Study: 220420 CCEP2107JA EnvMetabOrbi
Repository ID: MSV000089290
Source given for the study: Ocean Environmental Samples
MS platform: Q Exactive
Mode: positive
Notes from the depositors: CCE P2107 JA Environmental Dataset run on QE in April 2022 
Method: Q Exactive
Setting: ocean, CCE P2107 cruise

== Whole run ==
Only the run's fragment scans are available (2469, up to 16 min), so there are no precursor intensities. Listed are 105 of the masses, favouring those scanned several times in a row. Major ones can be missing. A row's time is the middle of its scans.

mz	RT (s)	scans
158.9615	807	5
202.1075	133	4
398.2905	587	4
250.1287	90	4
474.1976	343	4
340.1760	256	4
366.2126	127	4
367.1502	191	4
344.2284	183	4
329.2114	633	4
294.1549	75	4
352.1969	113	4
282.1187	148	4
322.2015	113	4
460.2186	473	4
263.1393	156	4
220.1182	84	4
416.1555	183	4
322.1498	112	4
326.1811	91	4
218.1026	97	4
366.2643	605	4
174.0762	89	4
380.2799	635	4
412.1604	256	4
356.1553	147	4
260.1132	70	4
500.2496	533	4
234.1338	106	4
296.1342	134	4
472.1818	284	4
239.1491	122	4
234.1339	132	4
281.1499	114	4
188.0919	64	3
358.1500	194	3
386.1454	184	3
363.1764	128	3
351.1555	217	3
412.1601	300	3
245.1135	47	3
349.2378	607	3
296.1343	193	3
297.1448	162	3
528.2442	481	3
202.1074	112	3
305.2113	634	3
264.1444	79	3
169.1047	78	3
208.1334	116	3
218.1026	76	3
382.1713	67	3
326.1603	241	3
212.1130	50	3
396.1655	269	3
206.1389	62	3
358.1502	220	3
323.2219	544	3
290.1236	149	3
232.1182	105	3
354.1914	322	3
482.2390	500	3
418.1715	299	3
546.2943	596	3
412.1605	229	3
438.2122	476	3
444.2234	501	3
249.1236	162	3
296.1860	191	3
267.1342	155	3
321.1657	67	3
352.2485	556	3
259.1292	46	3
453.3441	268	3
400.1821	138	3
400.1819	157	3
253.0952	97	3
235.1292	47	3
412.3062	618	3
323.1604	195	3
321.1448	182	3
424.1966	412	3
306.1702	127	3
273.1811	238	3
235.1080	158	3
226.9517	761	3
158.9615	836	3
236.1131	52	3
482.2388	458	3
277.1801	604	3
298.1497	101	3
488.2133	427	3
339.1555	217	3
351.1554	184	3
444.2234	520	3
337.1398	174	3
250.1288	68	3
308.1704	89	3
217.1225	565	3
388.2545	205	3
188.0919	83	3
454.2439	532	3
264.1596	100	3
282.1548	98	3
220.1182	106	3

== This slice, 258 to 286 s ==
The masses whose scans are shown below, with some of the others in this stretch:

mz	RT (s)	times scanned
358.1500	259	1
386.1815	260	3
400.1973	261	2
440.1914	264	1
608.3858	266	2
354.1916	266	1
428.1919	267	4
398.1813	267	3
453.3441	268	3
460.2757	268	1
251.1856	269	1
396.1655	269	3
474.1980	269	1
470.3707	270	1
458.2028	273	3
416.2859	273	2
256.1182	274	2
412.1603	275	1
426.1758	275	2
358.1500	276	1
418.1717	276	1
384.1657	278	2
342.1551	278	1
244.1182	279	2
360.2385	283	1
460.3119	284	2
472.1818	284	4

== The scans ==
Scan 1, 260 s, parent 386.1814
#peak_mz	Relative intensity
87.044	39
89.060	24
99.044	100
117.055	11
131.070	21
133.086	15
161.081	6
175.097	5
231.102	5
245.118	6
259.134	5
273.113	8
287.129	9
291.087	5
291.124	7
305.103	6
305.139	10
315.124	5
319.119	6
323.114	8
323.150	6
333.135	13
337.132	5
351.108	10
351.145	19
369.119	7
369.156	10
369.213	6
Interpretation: Likely formula C18H24O8 ([M+NH4]+, ion C18H28NO8+). This scan alone may not settle the call. (p = 0.90).
Peak formulas, by exact mass: 87.044 C4H7O2+; 89.060 C4H9O2+; 99.044 C5H7O2+; 117.055 C5H9O3+; 131.070 C6H11O3+; 133.086 C6H13O3+; 161.081 C7H13O4+; 175.097 C8H15O4+; 245.118 C15H17O3+; 259.134 C16H19O3+; 273.113 C16H17O4+; 287.129 C17H19O4+; 291.087 C15H15O6+; 291.124 C16H19O5+; 305.103 C16H17O6+; 305.139 C17H21O5+; 315.124 C18H19O5+; 323.114 C16H19O7+; 333.135 C18H21O6+ (2 H2O + NH3 lost); 351.145 C18H23O7+ (H2O + NH3 lost)

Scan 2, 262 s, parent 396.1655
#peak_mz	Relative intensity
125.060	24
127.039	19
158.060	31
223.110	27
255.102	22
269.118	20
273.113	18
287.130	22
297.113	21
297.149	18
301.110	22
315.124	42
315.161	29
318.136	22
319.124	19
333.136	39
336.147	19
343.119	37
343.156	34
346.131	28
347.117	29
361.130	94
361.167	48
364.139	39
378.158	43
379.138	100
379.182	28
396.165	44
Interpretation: Ion formula C19H26NO8+; adduct and structure open.

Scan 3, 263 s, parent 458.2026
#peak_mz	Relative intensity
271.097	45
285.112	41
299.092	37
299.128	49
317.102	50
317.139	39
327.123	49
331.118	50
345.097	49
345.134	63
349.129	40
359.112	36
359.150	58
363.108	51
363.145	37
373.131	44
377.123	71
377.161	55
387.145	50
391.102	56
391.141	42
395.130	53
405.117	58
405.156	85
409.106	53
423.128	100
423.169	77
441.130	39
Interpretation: Likely formula C21H28O10 ([M+NH4]+, ion C21H32NO10+).

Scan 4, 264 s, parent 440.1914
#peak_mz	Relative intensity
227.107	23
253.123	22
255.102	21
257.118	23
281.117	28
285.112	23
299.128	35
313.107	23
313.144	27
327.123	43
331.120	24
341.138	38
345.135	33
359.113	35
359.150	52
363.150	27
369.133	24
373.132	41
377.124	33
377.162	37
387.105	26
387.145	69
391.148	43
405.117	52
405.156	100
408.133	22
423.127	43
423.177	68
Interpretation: Unassigned.

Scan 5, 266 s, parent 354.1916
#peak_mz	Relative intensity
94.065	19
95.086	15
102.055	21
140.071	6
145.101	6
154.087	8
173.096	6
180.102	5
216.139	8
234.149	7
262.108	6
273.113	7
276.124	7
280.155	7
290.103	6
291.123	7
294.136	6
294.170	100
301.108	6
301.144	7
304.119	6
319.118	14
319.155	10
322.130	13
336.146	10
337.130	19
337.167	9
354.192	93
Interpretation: Ion formula probably C18H28NO6+. (p = 0.76).
Peak formulas, by exact mass: 94.065 C6H8N+; 95.086 C7H11+; 102.055 C4H8NO2+; 140.071 C7H10NO2+; 145.101 C11H13+; 154.087 C8H12NO2+; 173.096 C12H13O+ (C6H15NO5 lost); 180.102 C10H14NO2+ (C8H14O4 lost); 216.139 C14H18NO+ (C4H10O5 lost); 234.149 C14H20NO2+ (C4H8O4 lost); 273.113 C16H17O4+; 276.124 C15H18NO4+; 280.155 C15H22NO4+ (C3H6O2 lost); 291.123 C16H19O5+; 294.170 C16H24NO4+ (C2H4O2 lost); 301.144 C18H21O4+ (2 H2O + NH3 lost); 319.155 C18H23O5+ (H2O + NH3 lost); 354.192 C18H28NO6+ (precursor)

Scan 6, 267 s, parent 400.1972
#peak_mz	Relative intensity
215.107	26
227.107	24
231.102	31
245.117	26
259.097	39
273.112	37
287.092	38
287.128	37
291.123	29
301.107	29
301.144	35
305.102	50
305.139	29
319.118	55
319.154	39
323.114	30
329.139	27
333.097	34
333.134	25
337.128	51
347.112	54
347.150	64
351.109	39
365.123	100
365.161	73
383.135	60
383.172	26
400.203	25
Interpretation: Likely formula C19H26O8 ([M+NH4]+, ion C19H30NO8+). (p = 0.93).
Peak formulas, by exact mass: 215.107 C14H15O2+; 273.112 C16H17O4+; 287.092 C16H15O5+; 287.128 C17H19O4+; 291.123 C16H19O5+; 301.107 C17H17O5+; 301.144 C18H21O4+; 305.102 C16H17O6+; 305.139 C17H21O5+; 319.118 C17H19O6+; 319.154 C18H23O5+; 323.114 C16H19O7+; 329.139 C19H21O5+; 333.134 C18H21O6+; 337.128 C17H21O7+; 347.150 C19H23O6+ (2 H2O + NH3 lost); 365.161 C19H25O7+ (H2O + NH3 lost)

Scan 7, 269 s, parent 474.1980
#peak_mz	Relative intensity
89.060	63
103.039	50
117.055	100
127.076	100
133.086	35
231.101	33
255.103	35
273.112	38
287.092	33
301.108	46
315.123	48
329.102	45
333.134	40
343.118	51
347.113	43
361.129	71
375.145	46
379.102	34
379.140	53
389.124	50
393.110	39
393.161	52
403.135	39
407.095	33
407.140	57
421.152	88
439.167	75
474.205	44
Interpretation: Ion formula probably C21H32NO11+. (p = 0.53).
Peak formulas, by exact mass: 89.060 C4H9O2+; 103.039 C4H7O3+; 117.055 C5H9O3+; 127.076 C7H11O2+; 133.086 C6H13O3+; 231.101 C14H15O3+; 315.123 C18H19O5+; 329.102 C18H17O6+; 333.134 C18H21O6+; 343.118 C19H19O6+; 347.113 C18H19O7+; 361.129 C19H21O7+; 375.145 C20H23O7+; 379.140 C19H23O8+; 389.124 C20H21O8+

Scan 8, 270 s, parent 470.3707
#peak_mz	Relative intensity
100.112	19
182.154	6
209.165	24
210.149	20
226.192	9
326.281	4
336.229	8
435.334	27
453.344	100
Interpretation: [M+NH4]+ of C24H44N4O4; best candidate, uncertain: O=C1CCCCC(=O)NCCCCCCNC(=O)CCCCC(=O)NCCCCCCN1. (p = 0.68). Class: Lactams.
Peak formulas, by exact mass: 100.112 C6H14N+; 182.154 C11H20NO+; 209.165 C12H21N2O+; 210.149 C12H20NO2+; 226.192 C12H24N3O+; 435.334 C24H43N4O3+ (H2O + NH3 lost); 453.344 C24H45N4O4+ (NH3 lost)
Possible structures for C24H44N4O4 [M+NH4]+ (probability): O=C1CCCCC(=O)NCCCCCCNC(=O)CCCCC(=O)NCCCCCCN1 0.68; something else 0.32

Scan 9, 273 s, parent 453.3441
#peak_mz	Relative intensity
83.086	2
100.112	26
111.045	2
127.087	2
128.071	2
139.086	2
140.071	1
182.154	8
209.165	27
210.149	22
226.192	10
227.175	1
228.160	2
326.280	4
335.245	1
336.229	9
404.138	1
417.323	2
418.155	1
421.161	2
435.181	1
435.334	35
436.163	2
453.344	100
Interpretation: Elutes with scan 8, and the two masses fit one molecule, C24H44N4O4, as [M+NH4]+ there and [M+H]+ here. The ion is then C24H45N4O4+.
Peak formulas, by exact mass: 83.086 C6H11+; 100.112 C6H14N+; 111.045 C6H7O2+; 127.087 C6H11N2O+; 128.071 C6H10NO2+; 139.086 C7H11N2O+; 182.154 C11H20NO+; 209.165 C12H21N2O+; 210.149 C12H20NO2+; 226.192 C12H24N3O+; 227.175 C12H23N2O2+; 228.160 C12H22NO3+; 326.280 C18H36N3O2+ (C6H9NO2 lost); 336.229 C18H30N3O3+ (C6H15NO lost); 417.323 C24H41N4O2+ (2 H2O lost); 435.334 C24H43N4O3+ (H2O lost); 453.344 C24H45N4O4+ (precursor)

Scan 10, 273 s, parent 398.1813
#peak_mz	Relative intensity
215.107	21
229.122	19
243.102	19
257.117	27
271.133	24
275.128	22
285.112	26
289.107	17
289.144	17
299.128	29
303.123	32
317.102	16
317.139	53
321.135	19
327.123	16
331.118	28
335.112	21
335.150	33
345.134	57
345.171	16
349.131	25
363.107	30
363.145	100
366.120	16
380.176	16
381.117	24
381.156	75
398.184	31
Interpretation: Likely formula C19H24O8 ([M+NH4]+, ion C19H28NO8+). (p = 0.99).
Peak formulas, by exact mass: 215.107 C14H15O2+ (C5H13NO6 lost); 229.122 C15H17O2+ (C4H11NO6 lost); 257.117 C16H17O3+; 271.133 C17H19O3+; 275.128 C16H19O4+ (C3H9NO4 lost); 285.112 C17H17O4+; 289.107 C16H17O5+; 289.144 C17H21O4+ (C2H7NO4 lost); 299.128 C18H19O4+; 303.123 C17H19O5+; 317.102 C17H17O6+; 317.139 C18H21O5+; 327.123 C19H19O5+; 331.118 C18H19O6+; 335.112 C17H19O7+; 335.150 C18H23O6+ (CH5NO2 lost); 345.134 C19H21O6+ (2 H2O + NH3 lost); 363.145 C19H23O7+ (H2O + NH3 lost); 398.184 C19H28NO8+ (precursor)

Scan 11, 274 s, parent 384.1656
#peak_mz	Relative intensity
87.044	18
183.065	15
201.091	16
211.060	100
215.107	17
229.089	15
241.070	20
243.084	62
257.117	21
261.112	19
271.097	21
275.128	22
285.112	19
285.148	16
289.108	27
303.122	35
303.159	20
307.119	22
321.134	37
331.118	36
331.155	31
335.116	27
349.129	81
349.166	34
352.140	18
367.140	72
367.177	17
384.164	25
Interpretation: Likely formula C18H22O8 ([M+NH4]+, ion C18H26NO8+). (p = 0.84).
Peak formulas, by exact mass: 87.044 C4H7O2+; 183.065 C9H11O4+; 201.091 C13H13O2+ (C5H13NO6 lost); 211.060 C10H11O5+ (C8H15NO3 lost); 215.107 C14H15O2+ (C4H11NO6 lost); 257.117 C16H17O3+; 261.112 C15H17O4+ (C3H9NO4 lost); 271.097 C16H15O4+; 275.128 C16H19O4+ (C2H7NO4 lost); 285.112 C17H17O4+; 289.108 C16H17O5+; 303.122 C17H19O5+; 321.134 C17H21O6+ (CH5NO2 lost); 331.118 C18H19O6+ (2 H2O + NH3 lost); 349.129 C18H21O7+ (H2O + NH3 lost); 352.140 C17H22NO7+ (CH4O lost); 367.140 C18H23O8+ (NH3 lost); 384.164 C18H26NO8+ (precursor)

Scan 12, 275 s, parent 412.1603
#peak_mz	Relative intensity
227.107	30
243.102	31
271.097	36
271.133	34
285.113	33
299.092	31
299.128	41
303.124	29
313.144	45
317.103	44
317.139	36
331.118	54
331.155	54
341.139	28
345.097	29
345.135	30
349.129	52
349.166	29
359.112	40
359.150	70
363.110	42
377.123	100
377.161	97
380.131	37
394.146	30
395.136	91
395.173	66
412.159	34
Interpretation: Ion formula C19H26NO9+; adduct and structure open. (p = 0.94).
Peak formulas, by exact mass: 227.107 C15H15O2+ (C4H11NO7 lost); 243.102 C15H15O3+ (C4H11NO6 lost); 271.097 C16H15O4+; 271.133 C17H19O3+ (C2H7NO6 lost); 285.113 C17H17O4+; 299.092 C17H15O5+; 299.128 C18H19O4+; 303.124 C17H19O5+ (C2H7NO4 lost); 317.103 C17H17O6+; 317.139 C18H21O5+ (CH5NO4 lost); 331.118 C18H19O6+; 345.097 C18H17O7+; 349.129 C18H21O7+ (CH5NO2 lost); 359.112 C19H19O7+ (2 H2O + NH3 lost); 377.123 C19H21O8+ (H2O + NH3 lost); 412.159 C19H26NO9+ (precursor)

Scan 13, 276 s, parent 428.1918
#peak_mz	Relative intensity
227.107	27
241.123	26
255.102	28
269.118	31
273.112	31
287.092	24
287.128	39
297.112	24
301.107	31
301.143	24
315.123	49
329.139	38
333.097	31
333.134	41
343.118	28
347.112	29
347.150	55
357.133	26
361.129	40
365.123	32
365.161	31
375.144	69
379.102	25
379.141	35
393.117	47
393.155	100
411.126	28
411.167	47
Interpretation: Likely formula C20H26O9 ([M+NH4]+, ion C20H30NO9+). (p = 0.96).
Peak formulas, by exact mass: 227.107 C15H15O2+; 269.118 C17H17O3+; 287.128 C17H19O4+; 297.112 C18H17O4+; 301.107 C17H17O5+; 301.143 C18H21O4+; 315.123 C18H19O5+; 329.139 C19H21O5+; 333.097 C17H17O7+; 333.134 C18H21O6+; 343.118 C19H19O6+; 347.112 C18H19O7+; 347.150 C19H23O6+; 357.133 C20H21O6+; 361.129 C19H21O7+; 365.123 C18H21O8+; 365.161 C19H25O7+ (CH5NO2 lost); 375.144 C20H23O7+ (2 H2O + NH3 lost); 393.155 C20H25O8+ (H2O + NH3 lost); 411.167 C20H27O9+ (NH3 lost)

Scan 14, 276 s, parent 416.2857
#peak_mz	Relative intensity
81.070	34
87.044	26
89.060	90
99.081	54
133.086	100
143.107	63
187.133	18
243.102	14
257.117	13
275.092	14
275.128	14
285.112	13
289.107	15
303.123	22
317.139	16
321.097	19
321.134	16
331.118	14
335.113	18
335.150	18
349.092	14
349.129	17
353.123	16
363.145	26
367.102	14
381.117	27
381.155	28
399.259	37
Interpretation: Likely formula C18H38O9 ([M+NH4]+, ion C18H42NO9+).

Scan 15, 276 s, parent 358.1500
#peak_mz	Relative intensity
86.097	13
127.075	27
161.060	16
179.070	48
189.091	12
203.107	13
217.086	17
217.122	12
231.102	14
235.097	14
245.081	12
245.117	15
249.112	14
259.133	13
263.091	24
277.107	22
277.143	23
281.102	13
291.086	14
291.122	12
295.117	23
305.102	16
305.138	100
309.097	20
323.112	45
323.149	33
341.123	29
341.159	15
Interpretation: Likely formula C16H20O8 ([M+NH4]+, ion C16H24NO8+). (p = 0.97).
Peak formulas, by exact mass: 127.075 C7H11O2+; 161.060 C10H9O2+ (C6H15NO6 lost); 179.070 C10H11O3+ (C6H13NO5 lost); 189.091 C12H13O2+ (C4H11NO6 lost); 203.107 C13H15O2+ (C3H9NO6 lost); 217.086 C13H13O3+; 217.122 C14H17O2+ (C2H7NO6 lost); 231.102 C14H15O3+; 235.097 C13H15O4+ (C3H9NO4 lost); 245.081 C14H13O4+; 245.117 C15H17O3+; 249.112 C14H17O4+ (C2H7NO4 lost); 263.091 C14H15O5+; 277.107 C15H17O5+; 281.102 C14H17O6+ (C2H7NO2 lost); 291.086 C15H15O6+; 295.117 C15H19O6+ (CH5NO2 lost); 305.102 C16H17O6+ (2 H2O + NH3 lost); 309.097 C15H17O7+; 341.123 C16H21O8+ (NH3 lost)

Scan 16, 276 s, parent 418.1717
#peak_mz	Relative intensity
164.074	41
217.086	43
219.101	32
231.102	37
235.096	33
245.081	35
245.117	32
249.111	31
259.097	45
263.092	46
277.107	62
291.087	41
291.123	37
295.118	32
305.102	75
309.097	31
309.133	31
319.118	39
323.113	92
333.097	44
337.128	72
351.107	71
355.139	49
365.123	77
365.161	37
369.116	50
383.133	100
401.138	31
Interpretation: Likely formula C18H24O10 ([M+NH4]+, ion C18H28NO10+). (p = 0.95).
Peak formulas, by exact mass: 217.086 C13H13O3+; 219.101 C13H15O3+ (C5H13NO7 lost); 235.096 C13H15O4+ (C5H13NO6 lost); 245.117 C15H17O3+; 259.097 C15H15O4+; 277.107 C15H17O5+; 291.087 C15H15O6+; 291.123 C16H19O5+; 295.118 C15H19O6+ (C3H9NO4 lost); 305.102 C16H17O6+; 309.097 C15H17O7+; 309.133 C16H21O6+ (C2H7NO4 lost); 319.118 C17H19O6+; 323.113 C16H19O7+; 333.097 C17H17O7+; 337.128 C17H21O7+; 351.107 C17H19O8+; 355.139 C17H23O8+ (CH5NO2 lost); 365.123 C18H21O8+ (2 H2O + NH3 lost); 383.133 C18H23O9+ (H2O + NH3 lost)

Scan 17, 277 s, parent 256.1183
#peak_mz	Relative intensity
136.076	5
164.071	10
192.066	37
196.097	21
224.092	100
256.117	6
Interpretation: Ion formula C12H18NO5+; adduct and structure open. (p = 1.00).
Peak formulas, by exact mass: 136.076 C8H10NO+ (C4H8O4 lost); 164.071 C9H10NO2+ (C3H8O3 lost); 192.066 C10H10NO3+; 196.097 C10H14NO3+ (C2H4O2 lost); 224.092 C11H14NO4+ (CH4O lost); 256.117 C12H18NO5+ (precursor)

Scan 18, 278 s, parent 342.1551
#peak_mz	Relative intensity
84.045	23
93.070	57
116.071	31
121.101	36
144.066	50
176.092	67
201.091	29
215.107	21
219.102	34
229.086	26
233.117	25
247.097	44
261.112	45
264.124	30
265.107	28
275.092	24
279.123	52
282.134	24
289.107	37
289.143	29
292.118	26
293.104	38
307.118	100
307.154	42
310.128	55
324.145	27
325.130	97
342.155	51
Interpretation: Ion formula C16H24NO7+; adduct and structure open. (p = 1.00).
Peak formulas, by exact mass: 93.070 C7H9+; 121.101 C9H13+; 176.092 C7H14NO4+ (C9H10O3 lost); 201.091 C13H13O2+; 215.107 C14H15O2+; 219.102 C13H15O3+ (C3H9NO4 lost); 229.086 C14H13O3+; 233.117 C14H17O3+ (C2H7NO4 lost); 247.097 C14H15O4+; 261.112 C15H17O4+; 264.124 C14H18NO4+ (C2H6O3 lost); 265.107 C14H17O5+ (C2H7NO2 lost); 275.092 C15H15O5+; 279.123 C15H19O5+ (CH5NO2 lost); 282.134 C14H20NO5+ (C2H4O2 lost); 289.107 C16H17O5+ (2 H2O + NH3 lost); 292.118 C15H18NO5+; 307.118 C16H19O6+ (H2O + NH3 lost); 324.145 C16H22NO6+ (H2O lost); 342.155 C16H24NO7+ (precursor)

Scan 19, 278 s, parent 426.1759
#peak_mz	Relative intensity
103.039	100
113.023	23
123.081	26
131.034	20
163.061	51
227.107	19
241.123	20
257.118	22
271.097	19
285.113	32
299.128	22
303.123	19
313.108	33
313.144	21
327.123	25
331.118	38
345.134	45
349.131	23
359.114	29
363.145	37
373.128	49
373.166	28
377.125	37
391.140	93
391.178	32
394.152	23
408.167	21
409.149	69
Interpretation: Ion formula C20H28NO9+; adduct and structure open. (p = 1.00).
Peak formulas, by exact mass: 103.039 C4H7O3+; 113.023 C5H5O3+; 123.081 C8H11O+; 131.034 C5H7O4+; 163.061 C6H11O5+; 227.107 C15H15O2+ (C5H13NO7 lost); 241.123 C16H17O2+ (C4H11NO7 lost); 257.118 C16H17O3+ (C4H11NO6 lost); 285.113 C17H17O4+; 299.128 C18H19O4+; 303.123 C17H19O5+ (C3H9NO4 lost); 313.108 C18H17O5+; 313.144 C19H21O4+; 327.123 C19H19O5+; 331.118 C18H19O6+; 345.134 C19H21O6+; 359.114 C19H19O7+; 363.145 C19H23O7+ (CH5NO2 lost); 373.128 C20H21O7+ (2 H2O + NH3 lost); 391.140 C20H23O8+ (H2O + NH3 lost); 409.149 C20H25O9+ (NH3 lost)

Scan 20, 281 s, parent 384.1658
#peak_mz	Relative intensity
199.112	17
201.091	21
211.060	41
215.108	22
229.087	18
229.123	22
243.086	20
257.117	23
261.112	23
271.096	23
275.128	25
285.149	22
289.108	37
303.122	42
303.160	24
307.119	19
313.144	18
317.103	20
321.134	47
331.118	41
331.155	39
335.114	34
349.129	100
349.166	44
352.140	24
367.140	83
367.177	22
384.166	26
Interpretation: Ion formula C18H26NO8+; adduct and structure open. (p = 1.00).
Peak formulas, by exact mass: 199.112 C14H15O+ (C4H11NO7 lost); 201.091 C13H13O2+ (C5H13NO6 lost); 211.060 C10H11O5+ (C8H15NO3 lost); 229.123 C15H17O2+ (C3H9NO6 lost); 243.086 C11H15O6+ (C7H11NO2 lost); 257.117 C16H17O3+; 261.112 C15H17O4+ (C3H9NO4 lost); 271.096 C16H15O4+; 275.128 C16H19O4+ (C2H7NO4 lost); 289.108 C16H17O5+; 317.103 C17H17O6+; 321.134 C17H21O6+ (CH5NO2 lost); 331.118 C18H19O6+ (2 H2O + NH3 lost); 349.129 C18H21O7+ (H2O + NH3 lost); 352.140 C17H22NO7+ (CH4O lost); 367.140 C18H23O8+ (NH3 lost); 384.166 C18H26NO8+ (precursor)

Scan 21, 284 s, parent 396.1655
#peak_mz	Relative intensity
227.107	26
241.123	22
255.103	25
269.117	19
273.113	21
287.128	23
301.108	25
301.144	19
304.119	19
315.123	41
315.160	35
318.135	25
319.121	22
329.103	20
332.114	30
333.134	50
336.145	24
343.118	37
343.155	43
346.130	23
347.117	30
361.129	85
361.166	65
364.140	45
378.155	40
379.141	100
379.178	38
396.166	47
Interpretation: Ion formula C19H26NO8+; adduct and structure open. (p = 0.99).
Peak formulas, by exact mass: 227.107 C15H15O2+ (C4H11NO6 lost); 241.123 C16H17O2+ (C3H9NO6 lost); 269.117 C17H17O3+; 273.113 C16H17O4+ (C3H9NO4 lost); 287.128 C17H19O4+ (C2H7NO4 lost); 301.108 C17H17O5+; 301.144 C18H21O4+ (CH5NO4 lost); 315.123 C18H19O5+; 318.135 C17H20NO5+ (C2H6O3 lost); 329.103 C18H17O6+; 332.114 C17H18NO6+; 333.134 C18H21O6+ (CH5NO2 lost); 336.145 C17H22NO6+ (C2H4O2 lost); 343.118 C19H19O6+ (2 H2O + NH3 lost); 346.130 C18H20NO6+; 361.129 C19H21O7+ (H2O + NH3 lost); 364.140 C18H22NO7+ (CH4O lost); 378.155 C19H24NO7+ (H2O lost); 396.166 C19H26NO8+ (precursor)

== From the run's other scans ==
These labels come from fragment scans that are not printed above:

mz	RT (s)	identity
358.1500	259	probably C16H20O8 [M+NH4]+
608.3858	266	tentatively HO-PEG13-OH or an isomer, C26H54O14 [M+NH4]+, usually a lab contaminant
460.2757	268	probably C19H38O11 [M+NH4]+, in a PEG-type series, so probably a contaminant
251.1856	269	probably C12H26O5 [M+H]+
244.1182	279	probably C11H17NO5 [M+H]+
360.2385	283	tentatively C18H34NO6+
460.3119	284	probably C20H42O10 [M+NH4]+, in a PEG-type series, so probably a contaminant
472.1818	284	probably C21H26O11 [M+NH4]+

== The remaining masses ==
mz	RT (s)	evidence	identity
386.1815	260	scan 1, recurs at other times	probably C18H24O8 [M+NH4]+ (perhaps background, or a peak's tail)
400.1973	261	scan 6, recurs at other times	probably C19H26O8 [M+NH4]+ (perhaps background, or a peak's tail)
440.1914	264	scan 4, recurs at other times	unknown (perhaps background, or a peak's tail)
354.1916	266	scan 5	tentatively C18H28NO6+
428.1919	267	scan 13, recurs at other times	probably C20H26O9 [M+NH4]+ (perhaps background, or a peak's tail)
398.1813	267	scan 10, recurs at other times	probably C19H24O8 [M+NH4]+ (perhaps background, or a peak's tail)
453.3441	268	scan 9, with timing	probably [M+H]+ of the molecule that gives 470.3707 (tentatively O=C1CCCCC(=O)NCCCCCCNC(=O)CCCCC(=O)NCCCCCCN1), usually a lab contaminant
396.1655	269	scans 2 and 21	probably C19H26NO8+
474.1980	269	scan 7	tentatively C21H32NO11+
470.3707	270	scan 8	tentatively O=C1CCCCC(=O)NCCCCCCNC(=O)CCCCC(=O)NCCCCCCN1, C24H44N4O4 [M+NH4]+, usually a lab contaminant
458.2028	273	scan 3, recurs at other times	probably C21H28O10 [M+NH4]+ (perhaps background, or a peak's tail)
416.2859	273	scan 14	probably C18H38O9 [M+NH4]+, in a PEG-type series, so probably a contaminant
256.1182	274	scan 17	C12H18NO5+
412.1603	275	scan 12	C19H26NO9+
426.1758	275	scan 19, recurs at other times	C20H28NO9+ (perhaps background, or a peak's tail)
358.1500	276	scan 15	probably C16H20O8 [M+NH4]+
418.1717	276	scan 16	probably C18H24O10 [M+NH4]+
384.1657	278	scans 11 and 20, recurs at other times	probably C18H22O8 [M+NH4]+ (perhaps background, or a peak's tail)
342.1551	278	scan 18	C16H24NO7+

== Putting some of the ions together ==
- At 270 s, 2 masses probably come from one molecule, tentatively O=C1CCCCC(=O)NCCCCCCNC(=O)CCCCC(=O)NCCCCCCN1 (C24H44N4O4), usually a lab contaminant: 470.3707 [M+NH4]+ and 453.3441 [M+H]+.